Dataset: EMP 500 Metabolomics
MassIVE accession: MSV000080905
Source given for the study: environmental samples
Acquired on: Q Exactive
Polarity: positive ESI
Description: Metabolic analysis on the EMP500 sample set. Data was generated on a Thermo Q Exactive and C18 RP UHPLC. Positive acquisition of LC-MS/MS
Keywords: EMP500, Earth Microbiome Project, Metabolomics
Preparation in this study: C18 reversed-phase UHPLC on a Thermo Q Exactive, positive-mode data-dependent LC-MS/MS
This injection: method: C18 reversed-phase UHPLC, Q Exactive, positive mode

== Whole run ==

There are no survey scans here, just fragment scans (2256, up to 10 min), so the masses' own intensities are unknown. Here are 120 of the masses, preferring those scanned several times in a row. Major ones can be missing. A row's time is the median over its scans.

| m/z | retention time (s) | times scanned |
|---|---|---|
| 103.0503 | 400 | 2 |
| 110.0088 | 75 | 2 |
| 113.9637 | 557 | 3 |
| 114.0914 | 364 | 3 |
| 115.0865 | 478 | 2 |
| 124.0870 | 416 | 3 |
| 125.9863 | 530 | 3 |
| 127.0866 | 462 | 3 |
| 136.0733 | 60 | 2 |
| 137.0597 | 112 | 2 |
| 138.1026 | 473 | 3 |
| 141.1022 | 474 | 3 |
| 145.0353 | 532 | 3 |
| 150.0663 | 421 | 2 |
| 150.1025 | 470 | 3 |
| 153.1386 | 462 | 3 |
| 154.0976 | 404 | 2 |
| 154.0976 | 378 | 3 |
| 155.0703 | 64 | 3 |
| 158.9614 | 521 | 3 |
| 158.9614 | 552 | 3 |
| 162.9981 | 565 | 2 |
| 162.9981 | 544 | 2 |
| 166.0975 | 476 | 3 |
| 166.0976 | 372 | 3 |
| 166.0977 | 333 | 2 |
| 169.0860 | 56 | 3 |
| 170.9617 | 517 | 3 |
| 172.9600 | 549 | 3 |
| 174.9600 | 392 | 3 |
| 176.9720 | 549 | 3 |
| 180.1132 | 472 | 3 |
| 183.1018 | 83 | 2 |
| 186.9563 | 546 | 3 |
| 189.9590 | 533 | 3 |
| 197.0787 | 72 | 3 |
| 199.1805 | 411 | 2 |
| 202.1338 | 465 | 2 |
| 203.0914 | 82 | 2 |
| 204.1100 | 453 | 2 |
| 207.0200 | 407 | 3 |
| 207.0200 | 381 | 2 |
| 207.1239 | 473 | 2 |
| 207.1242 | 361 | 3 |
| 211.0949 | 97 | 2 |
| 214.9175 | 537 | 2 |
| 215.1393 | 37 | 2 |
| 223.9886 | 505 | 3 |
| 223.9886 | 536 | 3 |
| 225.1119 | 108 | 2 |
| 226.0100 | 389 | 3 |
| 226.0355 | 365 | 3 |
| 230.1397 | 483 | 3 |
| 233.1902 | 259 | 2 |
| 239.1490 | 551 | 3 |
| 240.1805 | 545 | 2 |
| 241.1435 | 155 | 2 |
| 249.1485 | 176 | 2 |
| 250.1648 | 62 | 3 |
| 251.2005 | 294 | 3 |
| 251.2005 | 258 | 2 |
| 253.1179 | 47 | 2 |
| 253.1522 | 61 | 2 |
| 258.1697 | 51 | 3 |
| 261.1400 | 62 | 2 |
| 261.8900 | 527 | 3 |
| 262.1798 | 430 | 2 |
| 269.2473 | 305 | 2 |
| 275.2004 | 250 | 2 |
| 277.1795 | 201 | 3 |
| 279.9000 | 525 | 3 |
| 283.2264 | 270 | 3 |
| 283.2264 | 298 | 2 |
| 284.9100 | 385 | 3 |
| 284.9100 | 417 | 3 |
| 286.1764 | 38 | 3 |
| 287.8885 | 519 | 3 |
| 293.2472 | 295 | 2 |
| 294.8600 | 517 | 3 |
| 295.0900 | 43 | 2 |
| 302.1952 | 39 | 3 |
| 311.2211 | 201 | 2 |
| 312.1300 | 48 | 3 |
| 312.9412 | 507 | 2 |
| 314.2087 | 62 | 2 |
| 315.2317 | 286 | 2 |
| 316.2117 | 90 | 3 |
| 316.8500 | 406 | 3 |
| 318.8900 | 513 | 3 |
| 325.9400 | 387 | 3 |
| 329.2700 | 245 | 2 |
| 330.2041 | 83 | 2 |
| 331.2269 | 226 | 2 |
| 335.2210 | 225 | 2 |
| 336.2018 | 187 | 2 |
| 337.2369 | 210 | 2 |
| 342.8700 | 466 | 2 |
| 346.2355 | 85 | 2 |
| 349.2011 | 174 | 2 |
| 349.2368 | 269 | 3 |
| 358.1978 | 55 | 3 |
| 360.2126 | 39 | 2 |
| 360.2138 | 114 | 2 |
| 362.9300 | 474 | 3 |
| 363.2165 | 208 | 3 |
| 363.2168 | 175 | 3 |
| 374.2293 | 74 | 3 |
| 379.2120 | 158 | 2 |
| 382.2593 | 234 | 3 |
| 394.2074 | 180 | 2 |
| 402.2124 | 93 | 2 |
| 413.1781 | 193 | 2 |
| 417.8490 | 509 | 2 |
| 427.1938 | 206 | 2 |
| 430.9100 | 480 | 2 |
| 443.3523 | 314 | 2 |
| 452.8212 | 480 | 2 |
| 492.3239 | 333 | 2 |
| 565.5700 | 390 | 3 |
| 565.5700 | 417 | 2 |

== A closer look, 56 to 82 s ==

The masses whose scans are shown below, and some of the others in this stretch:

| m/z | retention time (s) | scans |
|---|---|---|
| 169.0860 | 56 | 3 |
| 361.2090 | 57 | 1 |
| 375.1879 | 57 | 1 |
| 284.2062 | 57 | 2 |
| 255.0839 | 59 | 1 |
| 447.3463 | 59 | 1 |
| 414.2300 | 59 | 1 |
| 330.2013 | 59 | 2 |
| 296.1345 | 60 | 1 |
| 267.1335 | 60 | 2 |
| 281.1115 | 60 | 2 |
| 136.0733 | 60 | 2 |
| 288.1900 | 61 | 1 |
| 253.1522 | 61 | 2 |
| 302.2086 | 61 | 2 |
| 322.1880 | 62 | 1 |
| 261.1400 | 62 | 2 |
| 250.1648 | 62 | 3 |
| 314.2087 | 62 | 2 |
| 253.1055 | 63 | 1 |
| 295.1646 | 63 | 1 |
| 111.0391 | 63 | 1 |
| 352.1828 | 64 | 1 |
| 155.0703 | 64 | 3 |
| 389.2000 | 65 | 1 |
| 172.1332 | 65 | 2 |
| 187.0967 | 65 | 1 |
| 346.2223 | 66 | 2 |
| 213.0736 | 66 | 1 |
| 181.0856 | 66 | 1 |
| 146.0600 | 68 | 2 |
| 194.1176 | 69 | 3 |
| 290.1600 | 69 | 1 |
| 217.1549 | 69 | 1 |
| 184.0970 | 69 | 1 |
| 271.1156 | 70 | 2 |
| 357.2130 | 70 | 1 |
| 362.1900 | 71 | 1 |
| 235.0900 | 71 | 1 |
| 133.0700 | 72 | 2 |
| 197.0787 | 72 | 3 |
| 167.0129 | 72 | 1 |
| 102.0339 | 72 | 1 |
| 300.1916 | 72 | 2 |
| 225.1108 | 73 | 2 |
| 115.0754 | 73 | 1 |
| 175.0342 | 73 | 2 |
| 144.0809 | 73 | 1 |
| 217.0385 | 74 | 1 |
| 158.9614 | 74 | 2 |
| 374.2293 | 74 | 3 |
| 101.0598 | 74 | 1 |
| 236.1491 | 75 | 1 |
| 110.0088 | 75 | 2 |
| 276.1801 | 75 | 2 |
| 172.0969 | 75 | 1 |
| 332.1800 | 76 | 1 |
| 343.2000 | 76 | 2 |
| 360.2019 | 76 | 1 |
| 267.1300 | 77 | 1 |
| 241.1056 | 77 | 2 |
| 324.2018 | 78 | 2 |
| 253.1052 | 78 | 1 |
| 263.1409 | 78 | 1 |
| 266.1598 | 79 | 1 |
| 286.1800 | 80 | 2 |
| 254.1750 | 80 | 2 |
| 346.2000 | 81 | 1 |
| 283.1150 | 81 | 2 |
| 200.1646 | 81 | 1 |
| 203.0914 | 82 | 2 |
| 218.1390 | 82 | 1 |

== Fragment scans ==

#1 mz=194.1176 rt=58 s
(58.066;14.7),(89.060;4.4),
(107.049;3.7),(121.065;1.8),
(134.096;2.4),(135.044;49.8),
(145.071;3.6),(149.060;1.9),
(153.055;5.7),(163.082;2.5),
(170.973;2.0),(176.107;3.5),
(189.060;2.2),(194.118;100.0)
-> Likely formula C11H15NO2 ([M+H]+, ion C11H16NO2+).
Possible structures for C11H15NO2 [M+H]+ (probability): Methedrone, CNC(C)C(=O)c1ccc(OC)cc1 (0.14); something else (0.86)
Annotated peaks: m/z 58.066 C3H8N+; m/z 107.049 C7H7O+ loss of C4H9NO; m/z 134.096 C9H12N+ loss of C2H4O2; m/z 135.044 C8H7O2+ loss of C3H9N; m/z 176.107 C11H14NO+ loss of H2O; m/z 194.118 precursor

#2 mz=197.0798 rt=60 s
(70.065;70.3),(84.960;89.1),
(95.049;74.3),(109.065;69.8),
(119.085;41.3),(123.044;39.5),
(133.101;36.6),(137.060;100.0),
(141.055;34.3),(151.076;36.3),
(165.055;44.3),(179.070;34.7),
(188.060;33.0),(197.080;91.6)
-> Losses from the precursor: H2O to 179.070, CH4O to 165.055, CH2O2 to 151.076, C2H4O2 to 137.060. By mass alone: 119.085 C9H11+.

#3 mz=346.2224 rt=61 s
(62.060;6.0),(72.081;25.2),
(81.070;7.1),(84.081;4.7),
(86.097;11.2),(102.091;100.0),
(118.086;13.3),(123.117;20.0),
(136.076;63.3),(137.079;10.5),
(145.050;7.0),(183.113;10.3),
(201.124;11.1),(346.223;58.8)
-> Best ion formula, uncertain: C17H32NO6+. A better scan would help confirm this.
Annotated peaks: m/z 62.060 C2H8NO+; m/z 72.081 C4H10N+; m/z 81.070 C6H9+; m/z 84.081 C5H10N+; m/z 86.097 C5H12N+; m/z 102.091 C5H12NO+; m/z 118.086 C5H12NO2+; m/z 123.117 C9H15+; m/z 136.076 C8H10NO+; m/z 145.050 C6H9O4+; m/z 346.223 precursor

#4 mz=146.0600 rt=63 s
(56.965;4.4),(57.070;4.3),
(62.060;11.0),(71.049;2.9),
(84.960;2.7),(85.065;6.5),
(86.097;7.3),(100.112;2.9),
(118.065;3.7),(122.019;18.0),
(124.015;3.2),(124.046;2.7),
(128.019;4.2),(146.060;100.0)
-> The ion is C9H8NO+.

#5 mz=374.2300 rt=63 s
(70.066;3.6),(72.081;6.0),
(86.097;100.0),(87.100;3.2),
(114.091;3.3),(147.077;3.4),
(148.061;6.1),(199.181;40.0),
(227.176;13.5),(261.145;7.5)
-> [M+H]+ of C17H31N3O6; a weak lead is Ile-Ile-Glu, CCC(C)C(N)C(=O)NC(C(=O)NC(CCC(=O)O)C(=O)O)C(C)CC or something close to it.
Possible structures for C17H31N3O6 [M+H]+ (probability): Ile-Ile-Glu, CCC(C)C(N)C(=O)NC(C(=O)NC(CCC(=O)O)C(=O)O)C(C)CC (0.16); Leu-Leu-Glu, CC(C)CC(N)C(=O)NC(CC(C)C)C(=O)NC(CCC(=O)O)C(=O)O (0.10); Ile-Leu-Glu, CCC(C)C(N)C(=O)NC(CC(C)C)C(=O)NC(CCC(=O)O)C(=O)O (0.07); Leu-Ile-Glu, CCC(C)C(NC(=O)C(N)CC(C)C)C(=O)NC(CCC(=O)O)C(=O)O (0.05); something else (0.62)
Annotated peaks: m/z 72.081 C4H10N+; m/z 86.097 C5H12N+; m/z 148.061 C5H10NO4+; m/z 199.181 C11H23N2O+; m/z 227.176 C12H23N2O2+; m/z 261.145 C11H21N2O5+

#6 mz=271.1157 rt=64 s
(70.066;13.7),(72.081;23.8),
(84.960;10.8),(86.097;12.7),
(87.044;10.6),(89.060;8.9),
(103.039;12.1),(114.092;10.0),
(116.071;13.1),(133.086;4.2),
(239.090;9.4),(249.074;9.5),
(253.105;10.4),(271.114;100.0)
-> Losses from the precursor: H2O to 253.105, CH4O to 239.090. By mass alone: 116.071 C5H10NO2+, 103.039 C4H7O3+, 89.060 C4H9O2+, 87.044 C4H7O2+, 86.097 C5H12N+, 72.081 C4H10N+, 70.066 C4H8N+. Possible markers: 89.060 (polyethylene glycol unit), 86.097 (leucine or isoleucine immonium), 70.066 (proline immonium).

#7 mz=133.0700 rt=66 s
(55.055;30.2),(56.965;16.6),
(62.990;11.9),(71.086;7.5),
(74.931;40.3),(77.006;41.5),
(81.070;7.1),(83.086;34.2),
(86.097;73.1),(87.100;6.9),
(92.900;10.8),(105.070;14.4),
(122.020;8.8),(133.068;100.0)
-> By mass alone: 83.086 C6H11+, 71.086 C5H11+, 55.055 C4H7+.

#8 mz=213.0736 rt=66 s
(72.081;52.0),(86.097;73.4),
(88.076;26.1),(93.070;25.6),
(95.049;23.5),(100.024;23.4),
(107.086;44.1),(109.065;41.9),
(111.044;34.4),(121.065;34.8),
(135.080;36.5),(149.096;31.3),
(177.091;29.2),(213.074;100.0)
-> Unknown.

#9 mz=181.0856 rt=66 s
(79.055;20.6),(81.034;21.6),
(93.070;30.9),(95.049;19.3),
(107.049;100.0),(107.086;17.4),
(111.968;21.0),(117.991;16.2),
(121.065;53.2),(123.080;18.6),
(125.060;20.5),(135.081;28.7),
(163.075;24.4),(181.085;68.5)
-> The ion is C10H13O3+.
Annotated peaks: m/z 79.055 C6H7+; m/z 81.034 C5H5O+; m/z 93.070 C7H9+ loss of C3H4O3; m/z 95.049 C6H7O+ loss of C4H6O2; m/z 107.049 C7H7O+ loss of C3H6O2; m/z 107.086 C8H11+ loss of C2H2O3; m/z 121.065 C8H9O+ loss of C2H4O2; m/z 123.080 C8H11O+ loss of C2H2O2; m/z 125.060 C7H9O2+ loss of C3H4O; m/z 135.081 C9H11O+ loss of CH2O2; m/z 163.075 C10H11O2+ loss of H2O; m/z 181.085 precursor

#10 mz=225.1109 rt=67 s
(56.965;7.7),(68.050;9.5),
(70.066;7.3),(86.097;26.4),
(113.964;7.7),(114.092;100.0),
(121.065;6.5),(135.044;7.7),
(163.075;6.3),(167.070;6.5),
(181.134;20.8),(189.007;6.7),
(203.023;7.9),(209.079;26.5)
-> By mass alone: 86.097 C5H12N+, 70.066 C4H8N+, 68.050 C4H6N+. Possible markers: 86.097 (leucine or isoleucine immonium).

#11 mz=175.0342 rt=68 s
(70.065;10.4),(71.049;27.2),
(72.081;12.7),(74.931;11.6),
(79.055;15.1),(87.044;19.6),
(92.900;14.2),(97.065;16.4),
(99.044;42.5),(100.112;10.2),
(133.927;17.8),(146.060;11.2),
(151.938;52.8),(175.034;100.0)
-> Likely inorganic or metal-containing ion. A better scan would help confirm this.

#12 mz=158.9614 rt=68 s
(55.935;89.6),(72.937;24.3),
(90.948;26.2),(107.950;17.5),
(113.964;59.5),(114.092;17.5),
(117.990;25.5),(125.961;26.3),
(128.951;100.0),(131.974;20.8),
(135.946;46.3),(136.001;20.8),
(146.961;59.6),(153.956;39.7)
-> Likely salt cluster ion.

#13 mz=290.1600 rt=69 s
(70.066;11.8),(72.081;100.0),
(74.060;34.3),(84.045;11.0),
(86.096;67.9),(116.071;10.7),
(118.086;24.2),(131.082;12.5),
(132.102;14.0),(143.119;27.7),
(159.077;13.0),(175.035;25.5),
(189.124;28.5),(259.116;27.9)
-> Best ion formula, uncertain: C13H24NO6+.
Annotated peaks: m/z 70.066 C4H8N+; m/z 72.081 C4H10N+; m/z 74.060 C3H8NO+; m/z 84.045 C4H6NO+; m/z 86.096 C5H12N+; m/z 116.071 C5H10NO2+; m/z 118.086 C5H12NO2+; m/z 132.102 C6H14NO2+

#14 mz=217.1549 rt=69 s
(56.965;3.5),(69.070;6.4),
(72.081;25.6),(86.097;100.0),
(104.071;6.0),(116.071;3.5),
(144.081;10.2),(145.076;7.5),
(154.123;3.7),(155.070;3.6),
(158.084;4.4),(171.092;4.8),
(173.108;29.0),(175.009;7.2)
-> Likely formula C10H20N2O3 ([M+H]+, ion C10H21N2O3+).
Annotated peaks: m/z 69.070 C5H9+; m/z 72.081 C4H10N+; m/z 86.097 C5H12N+; m/z 104.071 C4H10NO2+

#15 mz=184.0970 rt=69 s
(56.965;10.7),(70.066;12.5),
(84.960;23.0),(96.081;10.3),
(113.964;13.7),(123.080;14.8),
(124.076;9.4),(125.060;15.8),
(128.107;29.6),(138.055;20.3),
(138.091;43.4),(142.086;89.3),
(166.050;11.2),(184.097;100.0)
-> Likely formula C9H13NO3 ([M+H]+, ion C9H14NO3+).
Possible structures for C9H13NO3 [M+H]+ (probability): 2-acetamidohept-6-ynoic acid, C#CCCCC(NC(C)=O)C(=O)O (0.05); 2-(hex-5-ynoylamino)propanoic acid, C#CCCCC(=O)NC(C)C(=O)O (0.05); something else (0.90)
Annotated peaks: m/z 70.066 C4H8N+; m/z 96.081 C6H10N+ loss of C3H4O3; m/z 123.080 C8H11O+ loss of CH3NO2; m/z 124.076 C7H10NO+ loss of C2H4O2; m/z 125.060 C7H9O2+ loss of C2H5NO; m/z 128.107 C7H14NO+ loss of C2O2; m/z 138.055 C7H8NO2+ loss of C2H6O; m/z 138.091 C8H12NO+ loss of CH2O2; m/z 142.086 C7H12NO2+ loss of C2H2O; m/z 184.097 precursor

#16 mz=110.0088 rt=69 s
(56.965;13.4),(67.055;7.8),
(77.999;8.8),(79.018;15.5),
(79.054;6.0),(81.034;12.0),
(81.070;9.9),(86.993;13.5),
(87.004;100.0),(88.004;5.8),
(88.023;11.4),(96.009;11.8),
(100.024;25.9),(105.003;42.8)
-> Likely magnesium adduct ion: MgC3H4NO2+.

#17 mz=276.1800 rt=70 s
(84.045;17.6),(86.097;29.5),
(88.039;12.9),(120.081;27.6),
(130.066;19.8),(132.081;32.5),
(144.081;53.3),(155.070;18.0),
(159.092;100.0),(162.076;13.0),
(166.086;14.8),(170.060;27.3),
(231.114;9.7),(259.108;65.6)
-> Best ion formula, uncertain: C13H26NO5+. A better scan would help confirm this.

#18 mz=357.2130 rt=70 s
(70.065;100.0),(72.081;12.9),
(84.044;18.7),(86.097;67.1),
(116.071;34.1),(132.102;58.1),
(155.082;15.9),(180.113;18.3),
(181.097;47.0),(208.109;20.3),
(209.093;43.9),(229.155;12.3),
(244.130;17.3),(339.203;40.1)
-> Best ion formula, uncertain: C16H29N4O5+. The call may need more than this one scan.
Possible structures for C16H28N4O5 [M+H]+ (probability): PyroGlu-Val-Lys, CC(C)C(NC(=O)C1CCC(=O)N1)C(=O)NC(CCCCN)C(=O)O (0.19); something else (0.81)
Annotated peaks: m/z 70.065 C4H8N+; m/z 72.081 C4H10N+; m/z 84.044 C4H6NO+; m/z 86.097 C5H12N+; m/z 116.071 C5H10NO2+; m/z 132.102 C6H14NO2+; m/z 155.082 C7H11N2O2+; m/z 180.113 C9H14N3O+; m/z 181.097 C9H13N2O2+; m/z 208.109 C10H14N3O2+; m/z 209.093 C10H13N2O3+; m/z 229.155 C11H21N2O3+; m/z 244.130 C10H18N3O4+; m/z 339.203 C16H27N4O4+ loss of H2O

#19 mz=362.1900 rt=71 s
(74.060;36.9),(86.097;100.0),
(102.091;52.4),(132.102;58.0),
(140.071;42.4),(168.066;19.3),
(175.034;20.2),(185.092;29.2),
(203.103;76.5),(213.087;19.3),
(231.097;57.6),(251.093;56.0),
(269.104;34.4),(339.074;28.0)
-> By mass alone: 86.097 C5H12N+, 74.060 C3H8NO+. Possible markers: 86.097 (leucine or isoleucine immonium).

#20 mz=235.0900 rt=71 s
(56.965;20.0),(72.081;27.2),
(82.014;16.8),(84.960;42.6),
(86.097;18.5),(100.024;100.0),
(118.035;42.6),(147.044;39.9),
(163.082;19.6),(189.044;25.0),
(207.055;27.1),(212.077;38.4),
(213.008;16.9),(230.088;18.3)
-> No confident match or formula.

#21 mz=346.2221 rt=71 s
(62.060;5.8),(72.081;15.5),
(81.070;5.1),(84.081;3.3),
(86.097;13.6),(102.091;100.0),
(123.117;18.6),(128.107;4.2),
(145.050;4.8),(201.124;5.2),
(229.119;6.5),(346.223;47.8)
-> Likely formula C17H31NO6 ([M+H]+, ion C17H32NO6+).
Possible structures for C17H31NO6 [M+H]+ (probability): CC1(C)CC(OC(=O)CCC(=O)OCCO)CC(C)(C)N1CCO (in silico) (0.16); CC1(C)CC(OCCOC(=O)CCC(=O)O)CC(C)(C)N1CCO (in silico) (0.05); something else (0.79)
Annotated peaks: m/z 62.060 C2H8NO+; m/z 72.081 C4H10N+; m/z 81.070 C6H9+; m/z 86.097 C5H12N+; m/z 102.091 C5H12NO+; m/z 123.117 C9H15+; m/z 128.107 C7H14NO+; m/z 145.050 C6H9O4+; m/z 346.223 precursor

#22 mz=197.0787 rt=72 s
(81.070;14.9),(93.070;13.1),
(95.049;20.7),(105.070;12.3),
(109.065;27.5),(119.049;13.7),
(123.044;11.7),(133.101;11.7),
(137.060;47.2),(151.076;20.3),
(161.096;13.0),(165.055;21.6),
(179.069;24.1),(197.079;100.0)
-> Losses from the precursor: H2O to 179.069. By mass alone: 81.070 C6H9+.

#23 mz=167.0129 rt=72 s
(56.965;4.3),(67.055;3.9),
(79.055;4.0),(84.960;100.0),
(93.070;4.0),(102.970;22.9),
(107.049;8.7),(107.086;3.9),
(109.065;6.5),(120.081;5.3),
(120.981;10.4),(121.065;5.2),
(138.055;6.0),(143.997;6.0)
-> Likely calcium adduct ion: CaC5H7N2O2+.

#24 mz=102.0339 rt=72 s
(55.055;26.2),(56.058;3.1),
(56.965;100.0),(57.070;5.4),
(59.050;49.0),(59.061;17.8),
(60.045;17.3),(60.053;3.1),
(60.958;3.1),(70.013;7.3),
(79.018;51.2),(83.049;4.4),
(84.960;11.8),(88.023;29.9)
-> No confident match or formula.

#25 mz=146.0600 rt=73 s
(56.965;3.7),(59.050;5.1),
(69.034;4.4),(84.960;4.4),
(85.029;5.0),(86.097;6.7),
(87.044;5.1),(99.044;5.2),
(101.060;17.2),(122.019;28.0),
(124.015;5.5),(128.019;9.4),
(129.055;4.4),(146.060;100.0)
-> Best ion formula, uncertain: C9H8NO+.

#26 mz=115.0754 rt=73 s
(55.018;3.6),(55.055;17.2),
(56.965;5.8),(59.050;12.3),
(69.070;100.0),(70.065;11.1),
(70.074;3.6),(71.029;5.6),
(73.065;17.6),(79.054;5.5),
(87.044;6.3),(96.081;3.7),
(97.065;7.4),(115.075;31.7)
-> Losses from the precursor: C2H2O to 73.065, CH2O2 to 69.070, C2H4O2 to 55.055. By mass alone: 87.044 C4H7O2+, 70.065 C4H8N+, 69.070 C5H9+, 59.050 C3H7O+, 55.055 C4H7+.

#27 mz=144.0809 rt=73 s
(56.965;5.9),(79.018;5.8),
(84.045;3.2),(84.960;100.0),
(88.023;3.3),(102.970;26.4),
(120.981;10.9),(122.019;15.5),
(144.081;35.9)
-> Best ion formula, uncertain: C10H10N+. Some main peaks are unassigned, so the spectrum may be mixed.

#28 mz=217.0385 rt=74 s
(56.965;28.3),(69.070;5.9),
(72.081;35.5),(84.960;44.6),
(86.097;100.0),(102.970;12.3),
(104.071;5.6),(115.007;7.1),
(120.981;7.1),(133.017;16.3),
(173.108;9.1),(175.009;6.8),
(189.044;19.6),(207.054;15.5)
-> Losses from the precursor: CO to 189.044. By mass alone: 69.070 C5H9+.

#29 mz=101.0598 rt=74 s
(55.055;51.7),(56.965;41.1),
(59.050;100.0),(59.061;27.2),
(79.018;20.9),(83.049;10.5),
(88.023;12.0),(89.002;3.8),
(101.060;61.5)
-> Likely formula C5H8O2 ([M+H]+, ion C5H9O2+).
Possible structures for C5H8O2 [M+H]+ (probability): Acetylacetone, CC(=O)CC(C)=O (0.17); Gamma-Valerolactone, CC1CCC(=O)O1 (0.04); 3,3-Dimethylacrylic acid, CC(C)=CC(=O)O (0.04); Glutaraldehyde, O=CCCCC=O (0.04); Tiglic acid, CC=C(C)C(=O)O (0.03); something else (0.68)
Annotated peaks: m/z 55.055 C4H7+ loss of CH2O2; m/z 59.050 C3H7O+ loss of C2H2O; m/z 83.049 C5H7O+ loss of H2O; m/z 101.060 precursor

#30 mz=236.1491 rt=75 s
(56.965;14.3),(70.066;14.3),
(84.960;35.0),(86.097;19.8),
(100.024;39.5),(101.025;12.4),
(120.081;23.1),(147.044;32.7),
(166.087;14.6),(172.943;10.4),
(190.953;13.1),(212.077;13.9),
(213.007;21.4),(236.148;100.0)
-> By mass alone: 86.097 C5H12N+, 70.066 C4H8N+. Possible markers: 86.097 (leucine or isoleucine immonium), 70.066 (proline immonium).

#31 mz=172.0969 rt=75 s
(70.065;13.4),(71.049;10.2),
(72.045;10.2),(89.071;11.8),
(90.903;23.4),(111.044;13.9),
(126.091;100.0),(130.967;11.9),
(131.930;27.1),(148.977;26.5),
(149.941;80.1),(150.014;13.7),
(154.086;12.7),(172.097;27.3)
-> Likely formula C8H13NO3 ([M+H]+, ion C8H14NO3+).

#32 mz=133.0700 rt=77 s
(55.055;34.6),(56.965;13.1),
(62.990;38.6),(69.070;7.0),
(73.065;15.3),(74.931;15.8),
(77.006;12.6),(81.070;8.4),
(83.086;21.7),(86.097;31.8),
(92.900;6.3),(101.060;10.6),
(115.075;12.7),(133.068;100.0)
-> By mass alone: 83.086 C6H11+, 69.070 C5H9+, 55.055 C4H7+.

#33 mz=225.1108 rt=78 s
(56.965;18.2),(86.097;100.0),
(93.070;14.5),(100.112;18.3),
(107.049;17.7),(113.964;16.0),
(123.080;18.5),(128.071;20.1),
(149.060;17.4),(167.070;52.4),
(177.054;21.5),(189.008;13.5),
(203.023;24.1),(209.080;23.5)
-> By mass alone: 93.070 C7H9+, 86.097 C5H12N+. Possible markers: 86.097 (leucine or isoleucine immonium).

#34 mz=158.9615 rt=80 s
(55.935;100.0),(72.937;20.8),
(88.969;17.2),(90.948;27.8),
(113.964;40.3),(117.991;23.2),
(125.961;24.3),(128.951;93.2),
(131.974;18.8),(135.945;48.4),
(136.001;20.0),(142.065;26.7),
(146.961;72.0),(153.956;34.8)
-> Likely salt cluster ion.

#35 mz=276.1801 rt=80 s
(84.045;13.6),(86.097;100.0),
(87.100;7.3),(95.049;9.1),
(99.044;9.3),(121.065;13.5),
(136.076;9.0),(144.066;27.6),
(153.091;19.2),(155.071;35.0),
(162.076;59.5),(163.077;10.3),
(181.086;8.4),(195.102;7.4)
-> Best ion formula, uncertain: C13H26NO5+. A better scan would help confirm this.
Annotated peaks: m/z 84.045 C4H6NO+; m/z 86.097 C5H12N+; m/z 95.049 C6H7O+; m/z 99.044 C5H7O2+; m/z 121.065 C8H9O+; m/z 136.076 C8H10NO+; m/z 144.066 C6H10NO3+; m/z 162.076 C6H12NO4+; m/z 181.086 C10H13O3+; m/z 195.102 C11H15O3+

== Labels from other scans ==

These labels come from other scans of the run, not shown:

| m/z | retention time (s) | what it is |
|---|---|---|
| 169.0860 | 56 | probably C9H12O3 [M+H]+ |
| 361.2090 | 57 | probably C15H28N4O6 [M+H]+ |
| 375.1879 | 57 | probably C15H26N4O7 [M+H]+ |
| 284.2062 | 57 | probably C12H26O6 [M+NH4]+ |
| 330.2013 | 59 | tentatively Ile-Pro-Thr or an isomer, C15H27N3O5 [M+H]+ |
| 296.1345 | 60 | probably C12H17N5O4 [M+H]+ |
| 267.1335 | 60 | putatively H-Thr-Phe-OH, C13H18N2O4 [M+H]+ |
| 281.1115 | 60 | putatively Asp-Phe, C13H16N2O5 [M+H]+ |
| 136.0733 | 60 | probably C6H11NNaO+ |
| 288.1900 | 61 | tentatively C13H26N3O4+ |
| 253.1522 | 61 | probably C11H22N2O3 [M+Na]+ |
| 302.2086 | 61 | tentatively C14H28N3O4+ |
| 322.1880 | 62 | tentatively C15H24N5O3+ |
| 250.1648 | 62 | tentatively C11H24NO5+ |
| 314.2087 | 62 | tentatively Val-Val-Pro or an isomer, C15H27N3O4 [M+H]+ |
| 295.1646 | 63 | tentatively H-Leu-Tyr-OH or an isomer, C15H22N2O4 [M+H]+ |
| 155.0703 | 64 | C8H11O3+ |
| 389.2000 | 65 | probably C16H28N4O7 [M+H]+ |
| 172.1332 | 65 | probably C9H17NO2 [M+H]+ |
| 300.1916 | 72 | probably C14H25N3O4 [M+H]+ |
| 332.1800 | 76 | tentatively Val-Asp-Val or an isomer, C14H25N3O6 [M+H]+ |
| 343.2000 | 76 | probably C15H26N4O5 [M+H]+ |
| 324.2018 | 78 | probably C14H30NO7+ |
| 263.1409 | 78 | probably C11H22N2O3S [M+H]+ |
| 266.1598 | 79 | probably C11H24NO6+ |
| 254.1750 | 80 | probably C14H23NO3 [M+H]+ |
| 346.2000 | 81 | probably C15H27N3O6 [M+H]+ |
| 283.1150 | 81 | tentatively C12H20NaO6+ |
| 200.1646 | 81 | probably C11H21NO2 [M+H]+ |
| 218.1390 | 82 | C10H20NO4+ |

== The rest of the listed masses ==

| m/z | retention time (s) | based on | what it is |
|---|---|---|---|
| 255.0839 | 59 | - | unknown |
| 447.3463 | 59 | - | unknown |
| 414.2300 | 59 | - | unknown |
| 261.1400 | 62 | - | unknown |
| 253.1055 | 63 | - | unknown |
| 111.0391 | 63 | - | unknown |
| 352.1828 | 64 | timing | probably [M+Na]+ of the molecule that gives 330.2013 (tentatively Ile-Pro-Thr or an isomer) |
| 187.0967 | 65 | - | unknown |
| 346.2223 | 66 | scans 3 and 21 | probably C17H31NO6 [M+H]+ |
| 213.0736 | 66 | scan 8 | unknown |
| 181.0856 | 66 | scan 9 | C10H13O3+ |
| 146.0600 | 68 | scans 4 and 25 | probably C9H8NO+ |
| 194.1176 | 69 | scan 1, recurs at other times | probably C11H15NO2 [M+H]+ (perhaps background, or a peak's tail) |
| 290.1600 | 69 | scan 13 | tentatively C13H24NO6+ |
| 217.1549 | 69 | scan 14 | probably C10H20N2O3 [M+H]+ |
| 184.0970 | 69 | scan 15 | probably C9H13NO3 [M+H]+ |
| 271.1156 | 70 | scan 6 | unknown |
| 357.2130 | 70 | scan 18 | tentatively C16H29N4O5+ |
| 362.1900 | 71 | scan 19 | unknown |
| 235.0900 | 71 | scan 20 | unknown |
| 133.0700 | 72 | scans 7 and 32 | unknown |
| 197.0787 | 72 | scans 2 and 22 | unknown |
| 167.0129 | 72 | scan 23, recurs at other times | probably a calcium adduct ion (perhaps background, or a peak's tail) |
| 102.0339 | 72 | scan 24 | unknown |
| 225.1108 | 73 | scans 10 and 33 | unknown |
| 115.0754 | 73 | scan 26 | unknown |
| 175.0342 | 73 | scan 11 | probably an inorganic or metal-containing ion |
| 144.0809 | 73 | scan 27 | tentatively C10H10N+ (the spectrum may be mixed) |
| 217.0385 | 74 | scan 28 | unknown |
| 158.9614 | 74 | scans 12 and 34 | probably a salt cluster ion |
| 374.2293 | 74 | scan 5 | tentatively Ile-Ile-Glu or an isomer, C17H31N3O6 [M+H]+ |
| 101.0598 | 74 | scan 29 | probably C5H8O2 [M+H]+ |
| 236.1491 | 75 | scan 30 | unknown |
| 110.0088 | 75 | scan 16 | probably a magnesium adduct ion |
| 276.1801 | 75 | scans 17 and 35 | tentatively C13H26NO5+ |
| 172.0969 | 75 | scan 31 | probably C8H13NO3 [M+H]+ |
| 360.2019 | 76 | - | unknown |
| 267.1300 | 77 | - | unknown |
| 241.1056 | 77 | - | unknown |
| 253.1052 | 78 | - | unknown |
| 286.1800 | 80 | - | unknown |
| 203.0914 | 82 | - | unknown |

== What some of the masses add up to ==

- At 59 s, 2 masses probably come from one molecule, tentatively Ile-Pro-Thr or an isomer (C15H27N3O5): 330.2013 [M+H]+ and 352.1828 [M+Na]+.